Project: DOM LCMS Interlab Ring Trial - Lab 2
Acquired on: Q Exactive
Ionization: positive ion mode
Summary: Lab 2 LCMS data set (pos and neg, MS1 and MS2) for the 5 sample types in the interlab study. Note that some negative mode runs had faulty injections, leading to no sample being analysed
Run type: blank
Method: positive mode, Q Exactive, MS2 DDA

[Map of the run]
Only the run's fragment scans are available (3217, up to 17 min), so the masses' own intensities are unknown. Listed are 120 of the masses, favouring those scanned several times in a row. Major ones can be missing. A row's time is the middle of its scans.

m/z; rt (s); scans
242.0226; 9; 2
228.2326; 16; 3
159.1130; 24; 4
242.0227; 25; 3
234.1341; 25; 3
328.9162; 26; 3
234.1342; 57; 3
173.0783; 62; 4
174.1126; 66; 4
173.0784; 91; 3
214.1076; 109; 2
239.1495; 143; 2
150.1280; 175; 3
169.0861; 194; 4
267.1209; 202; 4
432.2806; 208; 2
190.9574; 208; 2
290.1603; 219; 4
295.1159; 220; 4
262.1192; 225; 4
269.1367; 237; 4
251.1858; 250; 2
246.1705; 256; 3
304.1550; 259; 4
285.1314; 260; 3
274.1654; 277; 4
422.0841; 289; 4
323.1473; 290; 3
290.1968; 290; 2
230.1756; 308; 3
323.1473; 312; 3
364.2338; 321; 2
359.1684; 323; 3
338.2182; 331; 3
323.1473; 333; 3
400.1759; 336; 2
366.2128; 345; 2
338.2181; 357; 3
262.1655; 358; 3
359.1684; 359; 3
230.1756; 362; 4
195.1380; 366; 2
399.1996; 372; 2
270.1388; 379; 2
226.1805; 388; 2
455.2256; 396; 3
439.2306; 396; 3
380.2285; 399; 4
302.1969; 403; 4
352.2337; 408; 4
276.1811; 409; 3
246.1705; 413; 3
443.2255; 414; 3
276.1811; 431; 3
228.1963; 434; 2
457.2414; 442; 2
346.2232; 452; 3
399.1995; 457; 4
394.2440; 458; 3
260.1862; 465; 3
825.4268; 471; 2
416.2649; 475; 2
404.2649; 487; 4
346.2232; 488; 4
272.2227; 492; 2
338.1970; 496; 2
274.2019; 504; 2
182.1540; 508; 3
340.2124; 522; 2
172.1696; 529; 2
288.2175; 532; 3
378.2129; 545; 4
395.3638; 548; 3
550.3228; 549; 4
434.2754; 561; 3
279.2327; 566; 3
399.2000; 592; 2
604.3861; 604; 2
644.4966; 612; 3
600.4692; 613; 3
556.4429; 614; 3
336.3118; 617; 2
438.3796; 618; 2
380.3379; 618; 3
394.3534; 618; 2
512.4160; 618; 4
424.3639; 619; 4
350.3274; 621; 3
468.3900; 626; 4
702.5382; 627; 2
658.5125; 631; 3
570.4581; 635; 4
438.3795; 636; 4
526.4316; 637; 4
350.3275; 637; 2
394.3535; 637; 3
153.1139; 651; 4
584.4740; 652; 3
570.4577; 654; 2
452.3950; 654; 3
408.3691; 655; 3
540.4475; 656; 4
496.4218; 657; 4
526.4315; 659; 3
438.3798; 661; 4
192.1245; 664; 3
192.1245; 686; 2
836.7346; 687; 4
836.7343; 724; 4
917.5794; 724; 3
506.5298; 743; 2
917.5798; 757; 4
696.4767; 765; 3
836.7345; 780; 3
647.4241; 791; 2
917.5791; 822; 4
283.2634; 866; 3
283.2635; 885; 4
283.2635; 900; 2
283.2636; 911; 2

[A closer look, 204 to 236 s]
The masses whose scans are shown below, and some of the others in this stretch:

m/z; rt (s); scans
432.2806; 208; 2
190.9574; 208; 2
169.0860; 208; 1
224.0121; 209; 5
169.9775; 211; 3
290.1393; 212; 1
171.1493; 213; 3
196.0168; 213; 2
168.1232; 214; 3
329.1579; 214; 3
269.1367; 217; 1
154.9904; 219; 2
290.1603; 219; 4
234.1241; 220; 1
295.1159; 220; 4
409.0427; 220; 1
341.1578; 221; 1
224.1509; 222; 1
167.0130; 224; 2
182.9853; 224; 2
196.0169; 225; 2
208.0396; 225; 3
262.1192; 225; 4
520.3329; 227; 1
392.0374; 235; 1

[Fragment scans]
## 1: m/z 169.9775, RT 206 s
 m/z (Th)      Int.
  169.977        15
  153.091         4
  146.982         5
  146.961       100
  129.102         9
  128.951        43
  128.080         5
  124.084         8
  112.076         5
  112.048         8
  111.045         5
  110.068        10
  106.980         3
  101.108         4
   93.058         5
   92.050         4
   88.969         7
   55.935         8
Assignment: Likely inorganic or metal-containing ion. Estimated probability 0.80.

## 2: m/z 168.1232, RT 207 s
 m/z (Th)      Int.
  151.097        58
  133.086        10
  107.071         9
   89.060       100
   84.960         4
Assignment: [M+NH4]+ of C6H14O4, probably Triethylene glycol, OCCOCCOCCO. Estimated probability 0.80. Class: Organooxygen compounds.
Structure candidates for C6H14O4 [M+NH4]+, most likely first: 80% Triethylene glycol, OCCOCCOCCO; 20% other
Peak formulas, by exact mass: 151.097 C6H15O4+; 133.086 C6H13O3+; 107.071 C4H11O3+ (piece *OCCOCCO); 89.060 C4H9O2+ (piece *CCOCCO)

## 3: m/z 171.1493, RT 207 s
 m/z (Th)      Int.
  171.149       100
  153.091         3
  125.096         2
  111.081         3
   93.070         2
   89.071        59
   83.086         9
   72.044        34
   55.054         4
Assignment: [M+H]+ of C9H18N2O; a weak lead is 3-Cyclohexyl-1,1-dimethylurea, CN(C)C(=O)NC1CCCCC1 or something close to it. Estimated probability 0.57.
Structure candidates for C9H18N2O [M+H]+, most likely first: 33% 3-Cyclohexyl-1,1-dimethylurea, CN(C)C(=O)NC1CCCCC1; 67% other
Peak formulas, by exact mass: 171.149 C9H19N2O+ (precursor); 111.081 C7H11O+; 89.071 C3H9N2O+; 83.086 C6H11+; 72.044 C3H6NO+; 55.054 C4H7+

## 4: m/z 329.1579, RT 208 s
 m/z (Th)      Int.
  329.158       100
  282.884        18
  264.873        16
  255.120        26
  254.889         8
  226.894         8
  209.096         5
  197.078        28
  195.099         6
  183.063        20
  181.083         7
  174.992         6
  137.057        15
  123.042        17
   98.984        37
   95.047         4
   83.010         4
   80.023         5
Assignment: Formula candidates: C14H26NaO7+ 0.24.

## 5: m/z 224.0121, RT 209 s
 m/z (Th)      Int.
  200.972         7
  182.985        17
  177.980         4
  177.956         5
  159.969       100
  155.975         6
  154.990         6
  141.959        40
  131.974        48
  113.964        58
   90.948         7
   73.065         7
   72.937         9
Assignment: Likely inorganic or metal-containing ion. Estimated probability 0.80.

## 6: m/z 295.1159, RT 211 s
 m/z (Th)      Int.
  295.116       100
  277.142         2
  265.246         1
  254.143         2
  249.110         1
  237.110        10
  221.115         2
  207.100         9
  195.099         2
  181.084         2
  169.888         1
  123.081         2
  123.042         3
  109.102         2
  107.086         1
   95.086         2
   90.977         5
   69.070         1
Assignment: Tentative composition C13H20NaO6+. Estimated probability 0.65.
Peak formulas, by exact mass: 295.116 C13H20NaO6+ (precursor); 249.110 C12H18NaO4+; 237.110 C11H18NaO4+; 221.115 C11H18NaO3+; 207.100 C10H16NaO3+; 195.099 C9H16NaO3+; 181.084 C8H14NaO3+; 123.042 C5H8NaO2+; 109.102 C8H13+; 107.086 C8H11+; 95.086 C7H11+; 69.070 C5H9+

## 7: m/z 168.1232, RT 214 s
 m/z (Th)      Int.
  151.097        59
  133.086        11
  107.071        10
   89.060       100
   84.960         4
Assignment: [M+NH4]+ of C6H14O4, probably Triethylene glycol, OCCOCCOCCO. Estimated probability 0.80. Class: Organooxygen compounds.
Structure candidates for C6H14O4 [M+NH4]+, most likely first: 80% Triethylene glycol, OCCOCCOCCO; 20% other
Peak formulas, by exact mass: 151.097 C6H15O4+; 133.086 C6H13O3+; 107.071 C4H11O3+ (piece *OCCOCCO); 89.060 C4H9O2+ (piece *CCOCCO)

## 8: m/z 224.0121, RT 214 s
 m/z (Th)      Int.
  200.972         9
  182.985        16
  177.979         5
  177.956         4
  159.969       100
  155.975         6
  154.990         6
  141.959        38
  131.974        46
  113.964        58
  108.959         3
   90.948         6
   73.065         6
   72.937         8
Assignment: Likely inorganic or metal-containing ion. Estimated probability 0.80.

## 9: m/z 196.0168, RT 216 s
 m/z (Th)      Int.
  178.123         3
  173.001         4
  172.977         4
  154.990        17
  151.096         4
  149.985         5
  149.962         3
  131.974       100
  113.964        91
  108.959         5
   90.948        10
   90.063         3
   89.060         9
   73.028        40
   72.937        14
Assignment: Reads as iron adduct ion (FeC6H10N3O+). Estimated probability 0.90.

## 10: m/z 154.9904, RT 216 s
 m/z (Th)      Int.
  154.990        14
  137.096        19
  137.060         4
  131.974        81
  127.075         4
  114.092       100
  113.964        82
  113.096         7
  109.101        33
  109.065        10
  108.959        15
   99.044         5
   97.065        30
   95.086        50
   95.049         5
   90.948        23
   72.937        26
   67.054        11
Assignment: Reads as iron adduct ion (FeC4H7N2O+). Estimated probability 0.92.

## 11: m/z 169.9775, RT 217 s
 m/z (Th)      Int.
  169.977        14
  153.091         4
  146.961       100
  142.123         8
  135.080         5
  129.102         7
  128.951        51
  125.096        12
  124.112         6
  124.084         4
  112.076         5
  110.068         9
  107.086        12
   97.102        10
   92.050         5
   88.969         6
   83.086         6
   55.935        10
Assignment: Likely inorganic or metal-containing ion. This scan alone may not settle the call. Estimated probability 0.78.

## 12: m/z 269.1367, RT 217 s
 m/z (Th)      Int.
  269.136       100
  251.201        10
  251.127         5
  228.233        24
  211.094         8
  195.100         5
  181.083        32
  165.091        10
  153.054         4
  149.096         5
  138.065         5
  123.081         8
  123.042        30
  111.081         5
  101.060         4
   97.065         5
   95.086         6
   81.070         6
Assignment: Tentative composition C12H22NaO5+. Estimated probability 0.58.
Peak formulas, by exact mass: 269.136 C12H22NaO5+ (precursor); 211.094 C9H16NaO4+; 195.100 C9H16NaO3+; 181.083 C8H14NaO3+; 165.091 C10H13O2+; 149.096 C10H13O+; 123.042 C5H8NaO2+; 111.081 C7H11O+; 101.060 C5H9O2+; 97.065 C6H9O+; 95.086 C7H11+; 81.070 C6H9+

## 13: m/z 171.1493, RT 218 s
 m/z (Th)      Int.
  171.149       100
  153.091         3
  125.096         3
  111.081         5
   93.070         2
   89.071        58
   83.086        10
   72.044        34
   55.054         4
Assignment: [M+H]+ of C9H18N2O; a weak lead is 3-Cyclohexyl-1,1-dimethylurea, CN(C)C(=O)NC1CCCCC1 or something close to it. Estimated probability 0.57.
Structure candidates for C9H18N2O [M+H]+, most likely first: 33% 3-Cyclohexyl-1,1-dimethylurea, CN(C)C(=O)NC1CCCCC1; 67% other
Peak formulas, by exact mass: 171.149 C9H19N2O+ (precursor); 125.096 C8H13O+; 111.081 C7H11O+; 89.071 C3H9N2O+; 83.086 C6H11+; 72.044 C3H6NO+; 55.054 C4H7+

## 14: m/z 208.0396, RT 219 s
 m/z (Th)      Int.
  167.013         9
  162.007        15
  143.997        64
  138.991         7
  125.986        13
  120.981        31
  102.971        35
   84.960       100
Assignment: Reads as calcium adduct ion (CaC7H10N3O2+). Estimated probability 0.80.

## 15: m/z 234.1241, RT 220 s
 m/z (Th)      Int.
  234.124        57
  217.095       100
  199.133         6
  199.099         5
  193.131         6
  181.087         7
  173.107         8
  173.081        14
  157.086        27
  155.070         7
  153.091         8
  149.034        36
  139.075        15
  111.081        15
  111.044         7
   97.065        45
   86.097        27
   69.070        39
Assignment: Tentative composition C12H16N3O2+. Estimated probability 0.64.
Peak formulas, by exact mass: 234.124 C12H16N3O2+ (precursor); 173.107 C11H13N2+; 153.091 C9H13O2+; 149.034 C7H5N2O2+; 139.075 C8H11O2+; 111.081 C7H11O+; 111.044 C6H7O2+; 97.065 C6H9O+; 86.097 C5H12N+; 69.070 C5H9+

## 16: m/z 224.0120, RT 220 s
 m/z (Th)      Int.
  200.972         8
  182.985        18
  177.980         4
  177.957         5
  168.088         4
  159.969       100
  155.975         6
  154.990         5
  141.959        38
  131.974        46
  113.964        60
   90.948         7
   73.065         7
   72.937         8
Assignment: Likely inorganic or metal-containing ion. Estimated probability 0.80.

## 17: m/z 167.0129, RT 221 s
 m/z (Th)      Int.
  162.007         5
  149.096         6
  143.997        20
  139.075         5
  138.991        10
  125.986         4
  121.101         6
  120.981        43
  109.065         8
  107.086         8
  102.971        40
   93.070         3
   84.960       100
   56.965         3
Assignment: Likely inorganic or metal-containing ion. Estimated probability 0.80.

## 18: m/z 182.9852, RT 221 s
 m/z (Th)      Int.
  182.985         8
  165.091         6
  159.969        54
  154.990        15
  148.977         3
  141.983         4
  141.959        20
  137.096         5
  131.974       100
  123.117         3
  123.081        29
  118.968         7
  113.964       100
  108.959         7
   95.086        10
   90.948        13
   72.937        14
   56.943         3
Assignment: Likely inorganic or metal-containing ion. This scan alone may not settle the call. Estimated probability 0.78.

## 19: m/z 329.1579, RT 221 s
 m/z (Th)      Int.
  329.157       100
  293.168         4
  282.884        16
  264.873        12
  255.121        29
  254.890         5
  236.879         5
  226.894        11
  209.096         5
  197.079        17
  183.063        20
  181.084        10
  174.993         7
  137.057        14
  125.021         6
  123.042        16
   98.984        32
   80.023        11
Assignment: Tentative composition C14H26NaO7+. This ion alone may not settle the call. Estimated probability 0.70.
Peak formulas, by exact mass: 329.157 C14H26NaO7+ (precursor); 255.121 C11H20NaO5+; 197.079 C8H14NaO4+; 183.063 C7H12NaO4+; 181.084 C8H14NaO3+; 137.057 C6H10NaO2+; 125.021 C4H6NaO3+; 123.042 C5H8NaO2+

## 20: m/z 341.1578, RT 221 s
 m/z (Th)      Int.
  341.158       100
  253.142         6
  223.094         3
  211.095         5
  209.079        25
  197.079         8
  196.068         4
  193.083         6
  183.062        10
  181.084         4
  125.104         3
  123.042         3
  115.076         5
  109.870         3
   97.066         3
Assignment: Tentative composition C15H26NaO7+. Estimated probability 0.60.
Peak formulas, by exact mass: 341.158 C15H26NaO7+ (precursor); 253.142 C12H22NaO4+; 223.094 C10H16NaO4+; 211.095 C9H16NaO4+; 209.079 C9H14NaO4+; 197.079 C8H14NaO4+; 193.083 C9H14NaO3+; 183.062 C7H12NaO4+; 181.084 C8H14NaO3+; 123.042 C5H8NaO2+; 115.076 C6H11O2+; 97.066 C6H9O+

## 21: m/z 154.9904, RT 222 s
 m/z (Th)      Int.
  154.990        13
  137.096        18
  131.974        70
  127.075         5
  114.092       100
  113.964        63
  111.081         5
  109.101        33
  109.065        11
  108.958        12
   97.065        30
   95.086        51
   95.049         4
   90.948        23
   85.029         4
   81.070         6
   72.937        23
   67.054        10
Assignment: Reads as iron adduct ion (FeC4H7N2O+). Estimated probability 0.92.

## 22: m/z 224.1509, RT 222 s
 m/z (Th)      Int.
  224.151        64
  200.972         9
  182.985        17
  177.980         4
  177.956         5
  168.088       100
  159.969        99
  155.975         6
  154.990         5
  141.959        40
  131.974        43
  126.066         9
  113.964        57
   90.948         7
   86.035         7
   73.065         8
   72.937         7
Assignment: C10H18N5O+; most likely C10H17N5O as [M+H]+. No structure assigned. Much of the strong signal is not assigned to this ion.

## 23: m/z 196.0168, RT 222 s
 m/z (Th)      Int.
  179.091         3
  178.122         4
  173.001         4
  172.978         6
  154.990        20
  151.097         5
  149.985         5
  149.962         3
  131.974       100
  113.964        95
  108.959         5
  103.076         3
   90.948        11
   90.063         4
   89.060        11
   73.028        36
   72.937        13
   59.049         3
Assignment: Reads as iron adduct ion (FeC6H10N3O+). Estimated probability 0.90.

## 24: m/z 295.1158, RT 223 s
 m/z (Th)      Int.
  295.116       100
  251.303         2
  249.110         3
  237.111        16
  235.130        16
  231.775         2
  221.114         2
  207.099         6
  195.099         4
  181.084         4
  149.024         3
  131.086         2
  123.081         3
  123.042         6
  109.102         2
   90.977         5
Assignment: Tentative composition C13H20NaO6+. This scan alone may not settle the call. Estimated probability 0.79.
Peak formulas, by exact mass: 295.116 C13H20NaO6+ (precursor); 249.110 C12H18NaO4+; 237.111 C11H18NaO4+; 207.099 C10H16NaO3+; 195.099 C9H16NaO3+; 181.084 C8H14NaO3+; 149.024 C8H5O3+; 131.086 C10H11+; 123.042 C5H8NaO2+; 109.102 C8H13+

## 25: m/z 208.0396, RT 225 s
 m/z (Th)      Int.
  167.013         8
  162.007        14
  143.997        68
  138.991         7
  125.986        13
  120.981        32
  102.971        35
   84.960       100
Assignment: Reads as calcium adduct ion (CaC7H10N3O2+). Estimated probability 0.80.

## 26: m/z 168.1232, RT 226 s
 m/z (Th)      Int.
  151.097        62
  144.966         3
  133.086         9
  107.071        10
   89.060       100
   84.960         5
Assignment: [M+NH4]+ of C6H14O4, probably Triethylene glycol, OCCOCCOCCO. Estimated probability 0.80. Class: Organooxygen compounds.
Structure candidates for C6H14O4 [M+NH4]+, most likely first: 80% Triethylene glycol, OCCOCCOCCO; 20% other
Peak formulas, by exact mass: 151.097 C6H15O4+; 133.086 C6H13O3+; 107.071 C4H11O3+ (piece *OCCOCCO); 89.060 C4H9O2+ (piece *CCOCCO)

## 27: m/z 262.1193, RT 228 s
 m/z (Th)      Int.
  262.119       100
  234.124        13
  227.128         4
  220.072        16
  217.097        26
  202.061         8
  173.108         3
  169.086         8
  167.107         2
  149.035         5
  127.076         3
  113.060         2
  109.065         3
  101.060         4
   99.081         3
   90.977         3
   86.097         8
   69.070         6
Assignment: Tentative: Imazapyr (C13H15N3O3, [M+H]+), c1ccc(C(=O)O)c(C2=NC(C)(C(C)C)C(=O)N2)n1, or a close isomer.
Peak formulas, by exact mass: 262.119 C13H16N3O3+ (precursor); 234.124 C12H16N3O2+; 220.072 C10H10N3O3+; 217.097 C12H13N2O2+; 202.061 C10H8N3O2+; 173.108 C11H13N2+; 149.035 C7H5N2O2+; 86.097 C5H12N+; 69.070 C5H9+

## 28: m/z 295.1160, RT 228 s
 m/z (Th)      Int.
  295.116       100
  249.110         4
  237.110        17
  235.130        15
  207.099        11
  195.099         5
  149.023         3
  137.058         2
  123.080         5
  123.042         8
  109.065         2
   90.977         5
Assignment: Composition C13H20NaO6+; not identified further. Estimated probability 0.96.
Peak formulas, by exact mass: 295.116 C13H20NaO6+ (precursor); 249.110 C12H18NaO4+; 237.110 C11H18NaO4+; 207.099 C10H16NaO3+; 195.099 C9H16NaO3+; 149.023 C8H5O3+; 137.058 C6H10NaO2+; 123.042 C5H8NaO2+; 109.065 C7H9O+

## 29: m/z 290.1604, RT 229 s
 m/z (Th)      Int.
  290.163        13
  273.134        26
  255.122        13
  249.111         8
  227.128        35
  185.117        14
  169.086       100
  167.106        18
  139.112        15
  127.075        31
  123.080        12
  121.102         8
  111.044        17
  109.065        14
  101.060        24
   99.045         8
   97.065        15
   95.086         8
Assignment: Composition C13H24NO6+; not identified further. Estimated probability 0.99.
Peak formulas, by exact mass: 290.163 C13H24NO6+ (precursor); 273.134 C13H21O6+; 255.122 C13H19O5+; 227.128 C12H19O4+; 185.117 C10H17O3+; 169.086 C9H13O3+; 167.106 C10H15O2+; 139.112 C9H15O+; 127.075 C7H11O2+; 111.044 C6H7O2+; 109.065 C7H9O+; 101.060 C5H9O2+; 99.045 C5H7O2+; 97.065 C6H9O+; 95.086 C7H11+

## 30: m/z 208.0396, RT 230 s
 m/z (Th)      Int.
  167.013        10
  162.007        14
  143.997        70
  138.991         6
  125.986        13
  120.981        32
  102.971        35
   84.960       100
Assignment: Reads as calcium adduct ion (CaC7H10N3O2+). Estimated probability 0.80.

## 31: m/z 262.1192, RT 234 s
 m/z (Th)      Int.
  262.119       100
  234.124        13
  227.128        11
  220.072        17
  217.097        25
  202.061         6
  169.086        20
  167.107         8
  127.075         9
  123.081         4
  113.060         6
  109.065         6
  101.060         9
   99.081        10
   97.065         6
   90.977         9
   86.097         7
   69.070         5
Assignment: [M+H]+ of C13H15N3O3: Imazapyr, CC(C)C1(C)NC(c2ncccc2C(=O)O)=NC1=O, or an isomer much like it. Estimated probability 0.90.
Structure candidates for C13H15N3O3 [M+H]+, most likely first: 30% Imazapyr, CC(C)C1(C)NC(c2ncccc2C(=O)O)=NC1=O; 70% other
Peak formulas, by exact mass: 262.119 C13H16N3O3+ (precursor); 234.124 C12H16N3O2+; 220.072 C10H10N3O3+; 217.097 C12H13N2O2+; 202.061 C10H8N3O2+; 169.086 C9H13O3+; 167.107 C10H15O2+; 127.075 C7H11O2+; 113.060 C6H9O2+; 109.065 C7H9O+; 101.060 C5H9O2+; 99.081 C6H11O+; 97.065 C6H9O+; 86.097 C5H12N+; 69.070 C5H9+

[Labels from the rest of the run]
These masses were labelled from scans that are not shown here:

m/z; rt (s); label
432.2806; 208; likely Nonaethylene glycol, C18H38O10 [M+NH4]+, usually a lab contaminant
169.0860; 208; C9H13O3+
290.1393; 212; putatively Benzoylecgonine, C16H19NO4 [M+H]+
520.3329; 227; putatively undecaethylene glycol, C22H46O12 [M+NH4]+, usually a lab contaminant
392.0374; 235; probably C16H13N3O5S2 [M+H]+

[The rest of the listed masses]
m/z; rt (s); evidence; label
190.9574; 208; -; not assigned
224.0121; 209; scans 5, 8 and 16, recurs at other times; probably an inorganic or metal-containing ion (perhaps background, or a peak's tail)
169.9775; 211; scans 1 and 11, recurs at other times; probably an inorganic or metal-containing ion (perhaps background, or a peak's tail)
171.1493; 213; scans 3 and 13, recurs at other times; tentatively 3-Cyclohexyl-1,1-dimethylurea or an isomer, C9H18N2O [M+H]+ (perhaps background, or a peak's tail)
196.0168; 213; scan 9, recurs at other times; probably an iron adduct ion (perhaps background, or a peak's tail)
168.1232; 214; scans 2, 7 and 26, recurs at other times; likely Triethylene glycol, C6H14O4 [M+NH4]+, usually a lab contaminant (perhaps background, or a peak's tail)
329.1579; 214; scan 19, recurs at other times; tentatively C14H26NaO7+ (perhaps background, or a peak's tail)
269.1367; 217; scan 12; tentatively C12H22NaO5+
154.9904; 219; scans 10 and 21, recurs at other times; probably an iron adduct ion (perhaps background, or a peak's tail)
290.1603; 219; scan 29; C13H24NO6+
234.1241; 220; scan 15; tentatively C12H16N3O2+
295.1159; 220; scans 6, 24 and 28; tentatively C13H20NaO6+
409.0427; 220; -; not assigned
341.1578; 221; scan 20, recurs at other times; tentatively C15H26NaO7+ (perhaps background, or a peak's tail)
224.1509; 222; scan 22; probably C10H17N5O [M+H]+ (the spectrum may be mixed)
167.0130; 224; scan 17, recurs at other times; probably an inorganic or metal-containing ion (perhaps background, or a peak's tail)
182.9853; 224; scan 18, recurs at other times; probably an inorganic or metal-containing ion (perhaps background, or a peak's tail)
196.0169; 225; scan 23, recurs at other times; probably an iron adduct ion (perhaps background, or a peak's tail)
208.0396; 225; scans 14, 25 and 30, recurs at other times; probably a calcium adduct ion (perhaps background, or a peak's tail)
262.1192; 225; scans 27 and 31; Imazapyr or an isomer, C13H15N3O3 [M+H]+